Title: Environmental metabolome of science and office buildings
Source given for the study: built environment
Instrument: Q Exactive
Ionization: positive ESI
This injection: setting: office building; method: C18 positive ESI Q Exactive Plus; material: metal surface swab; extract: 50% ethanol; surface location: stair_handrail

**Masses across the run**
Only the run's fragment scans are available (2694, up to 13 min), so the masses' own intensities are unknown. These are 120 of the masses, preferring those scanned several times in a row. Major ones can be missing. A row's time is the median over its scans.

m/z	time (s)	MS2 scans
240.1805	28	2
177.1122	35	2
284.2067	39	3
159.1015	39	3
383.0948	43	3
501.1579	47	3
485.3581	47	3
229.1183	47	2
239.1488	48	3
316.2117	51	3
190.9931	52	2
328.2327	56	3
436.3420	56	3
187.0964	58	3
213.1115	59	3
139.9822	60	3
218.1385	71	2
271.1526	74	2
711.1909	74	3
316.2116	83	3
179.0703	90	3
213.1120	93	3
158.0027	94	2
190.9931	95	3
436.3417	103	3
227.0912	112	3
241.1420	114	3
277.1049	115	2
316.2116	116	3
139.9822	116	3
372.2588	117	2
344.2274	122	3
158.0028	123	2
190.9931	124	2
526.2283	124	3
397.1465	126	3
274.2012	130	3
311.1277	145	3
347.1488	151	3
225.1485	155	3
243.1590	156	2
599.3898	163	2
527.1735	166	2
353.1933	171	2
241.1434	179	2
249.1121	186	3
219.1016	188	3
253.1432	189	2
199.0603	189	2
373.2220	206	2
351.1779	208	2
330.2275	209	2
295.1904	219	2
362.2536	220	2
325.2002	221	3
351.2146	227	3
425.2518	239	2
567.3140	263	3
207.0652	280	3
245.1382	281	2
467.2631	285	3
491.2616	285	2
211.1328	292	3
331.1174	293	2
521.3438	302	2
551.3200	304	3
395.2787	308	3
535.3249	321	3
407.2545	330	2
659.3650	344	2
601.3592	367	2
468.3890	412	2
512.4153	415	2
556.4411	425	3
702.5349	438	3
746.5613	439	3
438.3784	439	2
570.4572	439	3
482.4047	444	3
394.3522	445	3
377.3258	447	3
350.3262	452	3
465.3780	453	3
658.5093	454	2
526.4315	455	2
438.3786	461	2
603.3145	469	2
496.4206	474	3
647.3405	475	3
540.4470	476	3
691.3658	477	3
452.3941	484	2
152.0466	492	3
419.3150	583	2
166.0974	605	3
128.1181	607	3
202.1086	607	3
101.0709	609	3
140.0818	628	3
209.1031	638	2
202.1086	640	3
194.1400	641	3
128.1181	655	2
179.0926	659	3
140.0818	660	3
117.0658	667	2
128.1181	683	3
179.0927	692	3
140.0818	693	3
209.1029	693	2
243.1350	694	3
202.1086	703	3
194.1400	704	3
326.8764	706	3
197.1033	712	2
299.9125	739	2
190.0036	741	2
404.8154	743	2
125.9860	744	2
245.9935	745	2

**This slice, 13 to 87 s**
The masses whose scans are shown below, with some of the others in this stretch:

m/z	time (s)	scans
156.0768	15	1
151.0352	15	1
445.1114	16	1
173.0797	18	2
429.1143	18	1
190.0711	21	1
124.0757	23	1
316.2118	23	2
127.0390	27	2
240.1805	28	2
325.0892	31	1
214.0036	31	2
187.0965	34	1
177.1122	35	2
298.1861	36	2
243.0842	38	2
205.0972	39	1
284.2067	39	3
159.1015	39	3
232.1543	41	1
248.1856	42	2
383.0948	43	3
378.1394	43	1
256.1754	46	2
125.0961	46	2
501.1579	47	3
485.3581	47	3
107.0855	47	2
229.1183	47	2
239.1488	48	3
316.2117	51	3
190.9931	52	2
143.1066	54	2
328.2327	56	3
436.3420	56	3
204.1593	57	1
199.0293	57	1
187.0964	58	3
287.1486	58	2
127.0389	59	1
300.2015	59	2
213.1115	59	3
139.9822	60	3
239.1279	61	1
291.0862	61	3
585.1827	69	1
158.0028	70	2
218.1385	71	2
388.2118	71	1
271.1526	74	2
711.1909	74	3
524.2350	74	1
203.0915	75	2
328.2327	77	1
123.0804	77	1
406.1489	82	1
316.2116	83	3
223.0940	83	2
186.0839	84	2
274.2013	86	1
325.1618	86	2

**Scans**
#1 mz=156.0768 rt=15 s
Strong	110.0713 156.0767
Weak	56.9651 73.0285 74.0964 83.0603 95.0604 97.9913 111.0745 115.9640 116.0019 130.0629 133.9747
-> Best structure, with high confidence: histidine, NC(Cc1c[nH]cn1)C(=O)O (C6H9N3O2, [M+H]+). Estimated probability 0.90. Class: Carboxylic acids and derivatives.
Fragment ions: 95.0604 C5H7N2+; 110.0713 C5H8N3+ histidine immonium; 156.0767 precursor
Candidates for C6H9N3O2 [M+H]+, with the chance of each: histidine, NC(Cc1c[nH]cn1)C(=O)O, p=90%; something else, p=10%

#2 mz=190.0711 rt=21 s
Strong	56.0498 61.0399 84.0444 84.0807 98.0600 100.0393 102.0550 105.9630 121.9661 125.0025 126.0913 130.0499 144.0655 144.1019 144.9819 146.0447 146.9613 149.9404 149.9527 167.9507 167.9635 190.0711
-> C7H12NO5+; most likely C7H11NO5 as [M+H]+. No structure assigned. Estimated probability 0.96. Class: Carboxylic acids and derivatives.
Fragment ions: 56.0498 C3H6N+; 84.0444 C4H6NO+; 84.0807 C5H10N+; 98.0600 C5H8NO+; 100.0393 C4H6NO2+; 102.0550 C4H8NO2+; 130.0499 C5H8NO3+; 144.0655 C6H10NO3+; 146.0447 C5H8NO4+; 190.0711 precursor

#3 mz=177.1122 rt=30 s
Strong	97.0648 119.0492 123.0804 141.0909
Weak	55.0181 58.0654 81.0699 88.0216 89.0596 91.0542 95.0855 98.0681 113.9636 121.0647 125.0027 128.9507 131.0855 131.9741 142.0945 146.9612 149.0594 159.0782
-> C8H17O4+; most likely C8H16O4 as [M+H]+. No structure assigned. Estimated probability 0.95.
Fragment ions: 81.0699 C6H9+; 89.0596 C4H9O2+; 95.0855 C7H11+; 97.0648 C6H9O+; 123.0804 C8H11O+; 141.0909 C8H13O2+
Candidates for C8H16O4 [M+H]+, with the chance of each: CC(O)C1(O)CCC(O)OC1C (in silico), p=18%; 2,3-Dihydropyrenophorolic acid, CC(O)CCC(O)CCC(=O)O, p=4%; something else, p=78%

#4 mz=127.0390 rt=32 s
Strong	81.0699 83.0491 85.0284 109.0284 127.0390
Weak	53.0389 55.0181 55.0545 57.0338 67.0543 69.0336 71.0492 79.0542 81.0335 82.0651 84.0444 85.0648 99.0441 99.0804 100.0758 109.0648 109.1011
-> The ion is C6H7O3+. Estimated probability 1.00.
Fragment ions: 53.0389 C4H5+; 55.0181 C3H3O+; 55.0545 C4H7+; 57.0338 C3H5O+; 69.0336 C4H5O+; 71.0492 C4H7O+; 81.0335 C5H5O+; 83.0491 C5H7O+; 85.0284 C4H5O2+; 99.0441 C5H7O2+; 109.0284 C6H5O2+; 127.0390 precursor

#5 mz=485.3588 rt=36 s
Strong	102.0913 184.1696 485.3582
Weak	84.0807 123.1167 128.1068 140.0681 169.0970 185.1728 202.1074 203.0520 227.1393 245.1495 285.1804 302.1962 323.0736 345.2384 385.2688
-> C26H49N2O6+; most likely C26H48N2O6 as [M+H]+. No structure assigned. Estimated probability 0.95.
Fragment ions: 84.0807 C5H10N+; 102.0913 C5H12NO+; 184.1696 C11H22NO+; 385.2688 C20H37N2O5+; 485.3582 precursor
Candidates for C26H48N2O6 [M+H]+, with the chance of each: CC1(C)CC(OC(=O)CCC(=O)OC2CC(C)(C)N(CCO)C(C)(C)C2)CC(C)(C)N1CCO, p=49%; CCON1C(C)(C)CC(OC(=O)CCC(=O)OC2CC(C)(C)N(OCC)C(C)(C)C2)CC1(C)C, p=5%; something else, p=46%

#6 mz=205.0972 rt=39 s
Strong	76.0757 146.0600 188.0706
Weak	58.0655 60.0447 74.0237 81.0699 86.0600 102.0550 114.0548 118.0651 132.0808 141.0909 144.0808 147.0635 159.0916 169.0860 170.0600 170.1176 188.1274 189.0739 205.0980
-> Neutral formula C11H12N2O2 ([M+H]+); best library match Tryptophan, SMILES c12ccccc1[nH]cc2CC(N)C(=O)O. The spectrum does not separate it from O=C(O)CNCc1c[nH]c2ccccc12. Belongs to Organoheterocyclic compounds / Indoles and derivatives.
Fragment ions: 74.0237 C2H4NO2+; 118.0651 C8H8N+; 132.0808 C9H10N+; 144.0808 C10H10N+; 146.0600 C9H8NO+; 159.0916 C10H11N2+; 170.0600 C11H8NO+; 188.0706 C11H10NO2+; 205.0980 precursor

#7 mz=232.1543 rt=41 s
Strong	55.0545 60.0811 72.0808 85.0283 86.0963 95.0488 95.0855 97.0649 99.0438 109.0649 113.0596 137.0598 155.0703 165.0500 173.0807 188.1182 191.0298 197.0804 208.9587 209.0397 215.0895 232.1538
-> acylcarnitine; CAR 4:0; C11H21NO4; [M+H]+. The spectrum gives chain length, not branching or attachment site.
Fragment ions: 55.0545 C4H7+; 60.0811 C3H10N+; 72.0808 C4H10N+; 85.0283 C4H5O2+; 86.0963 C5H12N+; 95.0488 C6H7O+; 95.0855 C7H11+; 97.0649 C6H9O+; 99.0438 C5H7O2+; 109.0649 C7H9O+; 113.0596 C6H9O2+; 137.0598 C8H9O2+; 155.0703 C8H11O3+; 173.0807 C8H13O4+; 232.1538 precursor

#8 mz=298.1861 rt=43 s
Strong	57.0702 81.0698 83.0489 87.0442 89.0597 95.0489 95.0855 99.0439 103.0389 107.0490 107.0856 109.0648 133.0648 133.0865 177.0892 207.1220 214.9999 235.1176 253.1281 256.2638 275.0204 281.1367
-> C12H28NO7+; most likely C12H24O7 as [M+NH4]+. No structure assigned. Estimated probability 0.91.
Fragment ions: 57.0702 C4H9+; 81.0698 C6H9+; 83.0489 C5H7O+; 87.0442 C4H7O2+; 89.0597 C4H9O2+; 95.0489 C6H7O+; 95.0855 C7H11+; 99.0439 C5H7O2+; 103.0389 C4H7O3+; 107.0490 C7H7O+; 107.0856 C8H11+; 109.0648 C7H9O+; 133.0648 C9H9O+; 133.0865 C6H13O3+; 207.1220 C9H19O5+; 235.1176 C10H19O6+; 253.1281 C10H21O7+

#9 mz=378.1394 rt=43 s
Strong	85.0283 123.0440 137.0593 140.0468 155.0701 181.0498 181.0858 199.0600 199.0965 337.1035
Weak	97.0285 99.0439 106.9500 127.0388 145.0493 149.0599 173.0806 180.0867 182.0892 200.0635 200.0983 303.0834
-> Glucosyringic acid, COc1cc(C(=O)O)cc(OC)c1OC1OC(CO)C(O)C(O)C1O or a close isomer (C15H20O10, [M+NH4]+). Estimated probability 0.93. Class: Tannins.
Fragment ions: 85.0283 C4H5O2+; 97.0285 C5H5O2+; 123.0440 C7H7O2+; 137.0593 C8H9O2+; 140.0468 C7H8O3+•; 149.0599 C9H9O2+; 155.0701 C8H11O3+; 180.0867 C6H14NO5+; 181.0498 C9H9O4+; 181.0858 C10H13O3+; 199.0600 C9H11O5+; 199.0965 C10H15O4+
Candidates for C15H20O10 [M+NH4]+, with the chance of each: Glucosyringic acid, COc1cc(C(=O)O)cc(OC)c1OC1OC(CO)C(O)C(O)C1O, p=35%; Benzoic acid + 1O, 2MeO, O-Hex, COc1cc(C(=O)OC2OC(CO)C(O)C(O)C2O)cc(OC)c1O, p=18%; something else, p=47%

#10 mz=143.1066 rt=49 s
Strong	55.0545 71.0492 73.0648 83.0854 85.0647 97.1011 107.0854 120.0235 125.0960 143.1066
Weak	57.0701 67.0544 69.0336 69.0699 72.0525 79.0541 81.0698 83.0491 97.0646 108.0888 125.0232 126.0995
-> The ion is C8H15O2+. Estimated probability 1.00.
Fragment ions: 55.0545 C4H7+; 57.0701 C4H9+; 67.0544 C5H7+; 69.0336 C4H5O+; 71.0492 C4H7O+; 73.0648 C4H9O+; 81.0698 C6H9+; 83.0491 C5H7O+; 83.0854 C6H11+; 85.0647 C5H9O+; 97.1011 C7H13+; 107.0854 C8H11+; 125.0960 C8H13O+; 143.1066 precursor

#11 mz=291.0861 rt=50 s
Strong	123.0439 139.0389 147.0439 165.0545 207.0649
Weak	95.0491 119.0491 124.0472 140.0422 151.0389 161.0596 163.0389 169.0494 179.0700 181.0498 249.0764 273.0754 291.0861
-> Putatively epicatechin (C15H14O6, [M+H]+): Oc1cc(O)c2c(c1)OC(c1ccc(O)c(O)c1)C(O)C2 Ambiguous: 3`,4,4`,5,7-Pentahydroxyflavan (Oc1cc(O)c2c(c1)OC(c1ccc(O)c(O)c1)CC2O) fits too. Belongs to Flavonoids.
Fragment ions: 95.0491 C6H7O+; 119.0491 C8H7O+; 123.0439 C7H7O2+; 139.0389 C7H7O3+; 147.0439 C9H7O2+; 151.0389 C8H7O3+; 161.0596 C10H9O2+; 163.0389 C9H7O3+; 165.0545 C9H9O3+; 169.0494 C8H9O4+; 179.0700 C10H11O3+; 181.0498 C9H9O4+; 207.0649 C11H11O4+; 249.0764 C13H13O5+; 291.0861 precursor

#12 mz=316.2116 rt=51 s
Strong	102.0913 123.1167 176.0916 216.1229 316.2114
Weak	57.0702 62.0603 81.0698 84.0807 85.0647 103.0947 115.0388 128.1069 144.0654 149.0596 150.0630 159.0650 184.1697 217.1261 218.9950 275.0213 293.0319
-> C16H30NO5+; most likely C16H29NO5 as [M+H]+. No structure assigned. Estimated probability 0.98.
Fragment ions: 62.0603 C2H8NO+; 81.0698 C6H9+; 84.0807 C5H10N+; 85.0647 C5H9O+; 102.0913 C5H12NO+; 115.0388 C5H7O3+; 123.1167 C9H15+; 128.1069 C7H14NO+; 149.0596 C9H9O2+; 159.0650 C7H11O4+; 176.0916 C7H14NO4+; 216.1229 C10H18NO4+; 316.2114 precursor
Candidates for C16H29NO5 [M+H]+, with the chance of each: COC(=O)CCC(=O)OCCN1C(C)(C)CC(O)CC1(C)C, p=49%; C=C(CC(=O)OC)OOCCN1C(C)(C)CC(O)CC1(C)C, p=6%; COC(=O)CCC(=O)OCCN1C(C)(C)CCC(O)C1(C)C, p=3%; something else, p=42%

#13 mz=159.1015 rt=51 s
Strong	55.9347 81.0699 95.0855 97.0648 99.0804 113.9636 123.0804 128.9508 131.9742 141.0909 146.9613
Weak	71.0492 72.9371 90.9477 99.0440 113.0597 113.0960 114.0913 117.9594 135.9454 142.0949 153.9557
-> This mass peaks at the same time as that of scan 3, and together they fit one molecule, C8H16O4, as [M+H]+ there and [M+H-H2O]+ here. So this ion is probably C8H15O3+.
Fragment ions: 71.0492 C4H7O+; 81.0699 C6H9+; 95.0855 C7H11+; 97.0648 C6H9O+; 99.0440 C5H7O2+; 99.0804 C6H11O+; 113.0597 C6H9O2+; 113.0960 C7H13O+; 123.0804 C8H11O+; 141.0909 C8H13O2+

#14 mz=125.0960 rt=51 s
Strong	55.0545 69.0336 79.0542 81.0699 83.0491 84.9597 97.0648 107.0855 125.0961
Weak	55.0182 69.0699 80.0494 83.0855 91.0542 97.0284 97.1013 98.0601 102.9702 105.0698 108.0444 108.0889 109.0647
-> The ion is C8H13O+. May be an in-source fragment. Estimated probability 1.00.
Fragment ions: 55.0182 C3H3O+; 55.0545 C4H7+; 69.0336 C4H5O+; 69.0699 C5H9+; 79.0542 C6H7+; 81.0699 C6H9+; 83.0491 C5H7O+; 83.0855 C6H11+; 91.0542 C7H7+; 97.0648 C6H9O+; 97.1013 C7H13+; 107.0855 C8H11+; 109.0647 C7H9O+; 125.0961 precursor

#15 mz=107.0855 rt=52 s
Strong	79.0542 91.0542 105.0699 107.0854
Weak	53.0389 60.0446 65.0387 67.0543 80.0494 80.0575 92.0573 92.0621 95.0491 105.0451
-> The ion is C8H11+. May be an in-source fragment. Estimated probability 1.00.
Fragment ions: 65.0387 C5H5+; 67.0543 C5H7+; 79.0542 C6H7+; 91.0542 C7H7+; 107.0854 precursor

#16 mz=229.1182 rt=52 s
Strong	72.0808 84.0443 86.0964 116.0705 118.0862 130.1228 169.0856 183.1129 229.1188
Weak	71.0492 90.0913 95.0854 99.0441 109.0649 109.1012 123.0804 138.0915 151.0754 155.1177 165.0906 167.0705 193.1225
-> The ion is C10H17N2O4+. Estimated probability 1.00. Class: Carboxylic acids and derivatives.
Fragment ions: 71.0492 C4H7O+; 72.0808 C4H10N+; 84.0443 C4H6NO+; 86.0964 C5H12N+; 90.0913 C4H12NO+; 95.0854 C7H11+; 99.0441 C5H7O2+; 109.0649 C7H9O+; 109.1012 C8H13+; 116.0705 C5H10NO2+; 118.0862 C5H12NO2+; 123.0804 C8H11O+; 130.1228 C7H16NO+; 138.0915 C8H12NO+; 151.0754 C9H11O2+; 155.1177 C8H15N2O+; 167.0705 C9H11O3+; 169.0856 C9H13O3+; 183.1129 C9H15N2O2+; 229.1188 precursor

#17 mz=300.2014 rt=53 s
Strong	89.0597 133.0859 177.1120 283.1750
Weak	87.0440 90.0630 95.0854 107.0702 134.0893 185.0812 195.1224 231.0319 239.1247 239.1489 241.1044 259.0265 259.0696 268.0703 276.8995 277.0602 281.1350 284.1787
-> Best structure, with high confidence: Hexaethylene glycol, OCCOCCOCCOCCOCCOCCO (C12H26O7, [M+NH4]+). Estimated probability 0.92. Class: Organooxygen compounds.
Fragment ions: 87.0440 C4H7O2+; 89.0597 C4H9O2+; 133.0859 C6H13O3+; 195.1224 C8H19O5+; 239.1489 C10H23O6+; 283.1750 C12H27O7+
Candidates for C12H26O7 [M+NH4]+, with the chance of each: Hexaethylene glycol, OCCOCCOCCOCCOCCOCCO, p=92%; something else, p=8%

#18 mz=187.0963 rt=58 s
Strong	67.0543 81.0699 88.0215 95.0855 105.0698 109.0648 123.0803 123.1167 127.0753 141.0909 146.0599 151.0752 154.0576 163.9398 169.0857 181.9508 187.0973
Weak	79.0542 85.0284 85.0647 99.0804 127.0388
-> C9H15O4+; most likely C9H14O4 as [M+H]+. No structure assigned. Estimated probability 0.92.
Fragment ions: 67.0543 C5H7+; 79.0542 C6H7+; 81.0699 C6H9+; 85.0284 C4H5O2+; 85.0647 C5H9O+; 95.0855 C7H11+; 99.0804 C6H11O+; 105.0698 C8H9+; 109.0648 C7H9O+; 123.0803 C8H11O+; 127.0388 C6H7O3+; 127.0753 C7H11O2+; 141.0909 C8H13O2+; 151.0752 C9H11O2+; 169.0857 C9H13O3+; 187.0973 precursor

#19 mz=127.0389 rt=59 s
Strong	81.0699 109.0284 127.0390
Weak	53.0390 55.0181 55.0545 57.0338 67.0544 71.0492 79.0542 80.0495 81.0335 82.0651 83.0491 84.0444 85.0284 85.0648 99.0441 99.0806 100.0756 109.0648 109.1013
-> The ion is C6H7O3+. Estimated probability 1.00.
Fragment ions: 53.0390 C4H5+; 55.0181 C3H3O+; 55.0545 C4H7+; 57.0338 C3H5O+; 71.0492 C4H7O+; 81.0335 C5H5O+; 83.0491 C5H7O+; 85.0284 C4H5O2+; 99.0441 C5H7O2+; 109.0284 C6H5O2+; 127.0390 precursor

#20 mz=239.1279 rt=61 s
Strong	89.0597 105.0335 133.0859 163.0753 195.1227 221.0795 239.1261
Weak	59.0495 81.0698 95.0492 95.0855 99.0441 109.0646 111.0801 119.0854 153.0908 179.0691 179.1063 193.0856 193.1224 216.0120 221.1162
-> C13H19O4+; most likely C13H18O4 as [M+H]+. No structure assigned. Estimated probability 0.80.
Fragment ions: 59.0495 C3H7O+; 81.0698 C6H9+; 89.0597 C4H9O2+; 95.0492 C6H7O+; 95.0855 C7H11+; 99.0441 C5H7O2+; 105.0335 C7H5O+; 109.0646 C7H9O+; 111.0801 C7H11O+; 119.0854 C9H11+; 133.0859 C6H13O3+; 153.0908 C9H13O2+; 163.0753 C10H11O2+; 179.1063 C11H15O2+; 193.0856 C11H13O3+; 193.1224 C12H17O2+; 221.1162 C13H17O3+; 239.1261 precursor

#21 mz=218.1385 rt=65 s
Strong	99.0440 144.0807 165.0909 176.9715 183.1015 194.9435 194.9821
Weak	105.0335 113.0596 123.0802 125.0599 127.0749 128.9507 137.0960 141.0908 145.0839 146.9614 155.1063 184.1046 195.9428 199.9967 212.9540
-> C10H20NO4+; most likely C10H16O4 as [M+NH4]+. No structure assigned. Estimated probability 0.99.
Fragment ions: 99.0440 C5H7O2+; 105.0335 C7H5O+; 113.0596 C6H9O2+; 123.0802 C8H11O+; 125.0599 C7H9O2+; 127.0749 C7H11O2+; 137.0960 C9H13O+; 141.0908 C8H13O2+; 155.1063 C9H15O2+; 165.0909 C10H13O2+; 183.1015 C10H15O3+

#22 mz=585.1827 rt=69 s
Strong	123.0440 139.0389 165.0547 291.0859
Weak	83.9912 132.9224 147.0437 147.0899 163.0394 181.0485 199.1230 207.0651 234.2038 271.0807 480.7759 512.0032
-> C26H33O15+; most likely C26H32O15 as [M+H]+. No structure assigned. Estimated probability 0.96. Class: Flavonoids.
Fragment ions: 123.0440 C7H7O2+; 139.0389 C7H7O3+; 165.0547 C9H9O3+; 181.0485 C9H9O4+; 271.0807 C12H15O7+; 291.0859 C15H15O6+

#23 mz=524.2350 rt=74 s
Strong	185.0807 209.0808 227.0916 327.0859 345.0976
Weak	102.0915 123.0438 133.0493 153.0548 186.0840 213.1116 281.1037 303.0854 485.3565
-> C22H38NO13+; most likely C22H34O13 as [M+NH4]+. No structure assigned. Estimated probability 0.96.
Fragment ions: 123.0438 C7H7O2+; 133.0493 C5H9O4+; 153.0548 C8H9O3+; 185.0807 C9H13O4+; 209.0808 C11H13O4+; 213.1116 C11H17O4+; 227.0916 C11H15O5+

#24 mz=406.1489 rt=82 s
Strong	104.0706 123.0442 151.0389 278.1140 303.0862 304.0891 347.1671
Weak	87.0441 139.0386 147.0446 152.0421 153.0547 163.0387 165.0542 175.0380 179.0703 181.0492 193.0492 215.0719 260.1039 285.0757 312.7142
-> C20H24NO8+; most likely C20H23NO8 as [M+H]+. No structure assigned. Estimated probability 0.94. Class: Flavonoids.
Fragment ions: 87.0441 C4H7O2+; 104.0706 C4H10NO2+; 123.0442 C7H7O2+; 139.0386 C7H7O3+; 151.0389 C8H7O3+; 163.0387 C9H7O3+; 165.0542 C9H9O3+; 181.0492 C9H9O4+; 278.1140 C15H18O5+•; 285.0757 C16H13O5+; 303.0862 C16H15O6+
Candidates for C20H23NO8 [M+H]+, with the chance of each: O=C(O)CCCNCc1c(O)cc(O)c2c1OC(c1ccc(O)c(O)c1)C(O)C2 (in silico), p=20%; something else, p=80%

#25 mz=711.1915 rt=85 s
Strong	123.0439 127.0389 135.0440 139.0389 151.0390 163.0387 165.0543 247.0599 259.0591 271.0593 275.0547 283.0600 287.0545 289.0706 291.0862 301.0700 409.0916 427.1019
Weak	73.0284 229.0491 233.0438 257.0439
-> C35H35O16+; most likely C35H34O16 as [M+H]+. No structure assigned. Estimated probability 0.98. Class: Flavonoids.
Fragment ions: 73.0284 C3H5O2+; 123.0439 C7H7O2+; 127.0389 C6H7O3+; 135.0440 C8H7O2+; 139.0389 C7H7O3+; 151.0390 C8H7O3+; 163.0387 C9H7O3+; 165.0543 C9H9O3+; 229.0491 C13H9O4+; 233.0438 C12H9O5+; 247.0599 C13H11O5+; 257.0439 C14H9O5+; 259.0591 C14H11O5+; 271.0593 C15H11O5+; 275.0547 C14H11O6+; 283.0600 C16H11O5+; 287.0545 C15H11O6+; 289.0706 C15H13O6+; 291.0862 C15H15O6+; 301.0700 C16H13O6+; 409.0916 C22H17O8+; 427.1019 C22H19O9+
Candidates for C35H34O16 [M+H]+, with the chance of each: Oc1cc(O)c2c(c1)OC(c1ccc(O)c(O)c1)C(OC1OCC(O)C(O)C1O)C2c1c(O)cc(O)c2c1OC(c1ccc(O)c(O)c1)C(O)C2 (in silico), p=16%; Oc1cc(O)c2c(c1)OC(c1ccc(O)c(O)c1)C(O)C2c1c(OC2OCC(O)C(O)C2O)cc(O)c2c1OC(c1ccc(O)c(O)c1)C(O)C2, p=6%; something else, p=78%

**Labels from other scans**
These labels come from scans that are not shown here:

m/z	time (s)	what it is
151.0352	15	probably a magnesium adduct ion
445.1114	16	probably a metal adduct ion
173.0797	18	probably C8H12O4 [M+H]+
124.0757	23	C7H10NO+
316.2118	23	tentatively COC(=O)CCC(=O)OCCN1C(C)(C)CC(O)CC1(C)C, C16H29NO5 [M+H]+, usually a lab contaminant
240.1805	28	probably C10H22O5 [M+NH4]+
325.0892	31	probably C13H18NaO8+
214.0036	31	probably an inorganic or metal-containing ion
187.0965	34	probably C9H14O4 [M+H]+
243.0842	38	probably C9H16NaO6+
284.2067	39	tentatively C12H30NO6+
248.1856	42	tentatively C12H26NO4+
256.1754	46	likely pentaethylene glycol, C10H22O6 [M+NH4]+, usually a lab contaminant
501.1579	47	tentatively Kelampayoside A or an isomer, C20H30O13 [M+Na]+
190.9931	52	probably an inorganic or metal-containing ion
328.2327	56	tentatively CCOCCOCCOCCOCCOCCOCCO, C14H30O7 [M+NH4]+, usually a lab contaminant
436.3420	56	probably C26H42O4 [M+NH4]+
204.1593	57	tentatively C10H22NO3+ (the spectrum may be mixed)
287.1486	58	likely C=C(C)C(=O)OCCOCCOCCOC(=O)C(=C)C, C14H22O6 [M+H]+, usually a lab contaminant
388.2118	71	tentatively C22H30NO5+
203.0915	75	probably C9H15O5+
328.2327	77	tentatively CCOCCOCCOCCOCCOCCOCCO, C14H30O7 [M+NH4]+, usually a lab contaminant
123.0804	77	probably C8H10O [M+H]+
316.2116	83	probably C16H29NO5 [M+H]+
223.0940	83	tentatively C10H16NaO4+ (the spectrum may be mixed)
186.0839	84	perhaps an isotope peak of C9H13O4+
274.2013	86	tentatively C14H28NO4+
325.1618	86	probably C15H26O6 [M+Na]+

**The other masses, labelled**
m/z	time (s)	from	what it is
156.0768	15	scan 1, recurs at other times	histidine, C6H9N3O2 [M+H]+ (perhaps background, or a peak's tail)
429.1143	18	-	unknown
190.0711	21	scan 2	probably C7H11NO5 [M+H]+
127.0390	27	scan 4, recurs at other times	C6H7O3+ (perhaps background, or a peak's tail)
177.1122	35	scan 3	probably C8H16O4 [M+H]+
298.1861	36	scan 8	probably C12H24O7 [M+NH4]+
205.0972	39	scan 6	putatively Tryptophan or an isomer, C11H12N2O2 [M+H]+
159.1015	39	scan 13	probably C8H14O3 [M+H]+
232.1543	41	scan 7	CAR 4:0, C11H21NO4 [M+H]+
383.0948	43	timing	probably [M+Na]+ of the molecule that gives 378.1394 (Glucosyringic acid or an isomer)
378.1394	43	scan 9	Glucosyringic acid or an isomer, C15H20O10 [M+NH4]+
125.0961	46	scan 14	C8H13O+
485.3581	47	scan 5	probably C26H48N2O6 [M+H]+
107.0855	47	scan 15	C8H11+
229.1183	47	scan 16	C10H17N2O4+
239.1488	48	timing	probably [M+H]+ of the molecule that gives 256.1754 (likely pentaethylene glycol), usually a lab contaminant
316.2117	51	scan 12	probably C16H29NO5 [M+H]+
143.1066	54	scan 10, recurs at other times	C8H15O2+ (perhaps background, or a peak's tail)
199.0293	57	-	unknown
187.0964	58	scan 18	probably C9H14O4 [M+H]+
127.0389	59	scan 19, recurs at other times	C6H7O3+ (perhaps background, or a peak's tail)
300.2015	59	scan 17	Hexaethylene glycol, C12H26O7 [M+NH4]+, usually a lab contaminant
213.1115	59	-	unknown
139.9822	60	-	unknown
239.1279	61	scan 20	probably C13H18O4 [M+H]+
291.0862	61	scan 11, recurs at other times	putatively epicatechin or an isomer, C15H14O6 [M+H]+ (perhaps background, or a peak's tail)
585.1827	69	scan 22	probably C26H32O15 [M+H]+
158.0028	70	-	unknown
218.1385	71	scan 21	probably C10H16O4 [M+NH4]+
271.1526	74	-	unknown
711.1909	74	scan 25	probably C35H34O16 [M+H]+
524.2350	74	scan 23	probably C22H34O13 [M+NH4]+
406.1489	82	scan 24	probably C20H23NO8 [M+H]+

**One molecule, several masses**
- At 43 s, 2 masses probably come from one molecule, Glucosyringic acid or an isomer (C15H20O10): 378.1394 [M+NH4]+ and 383.0948 [M+Na]+.
- At 46 s, 2 masses probably come from one molecule, likely pentaethylene glycol (C10H22O6), usually a lab contaminant: 256.1754 [M+NH4]+ and 239.1488 [M+H]+.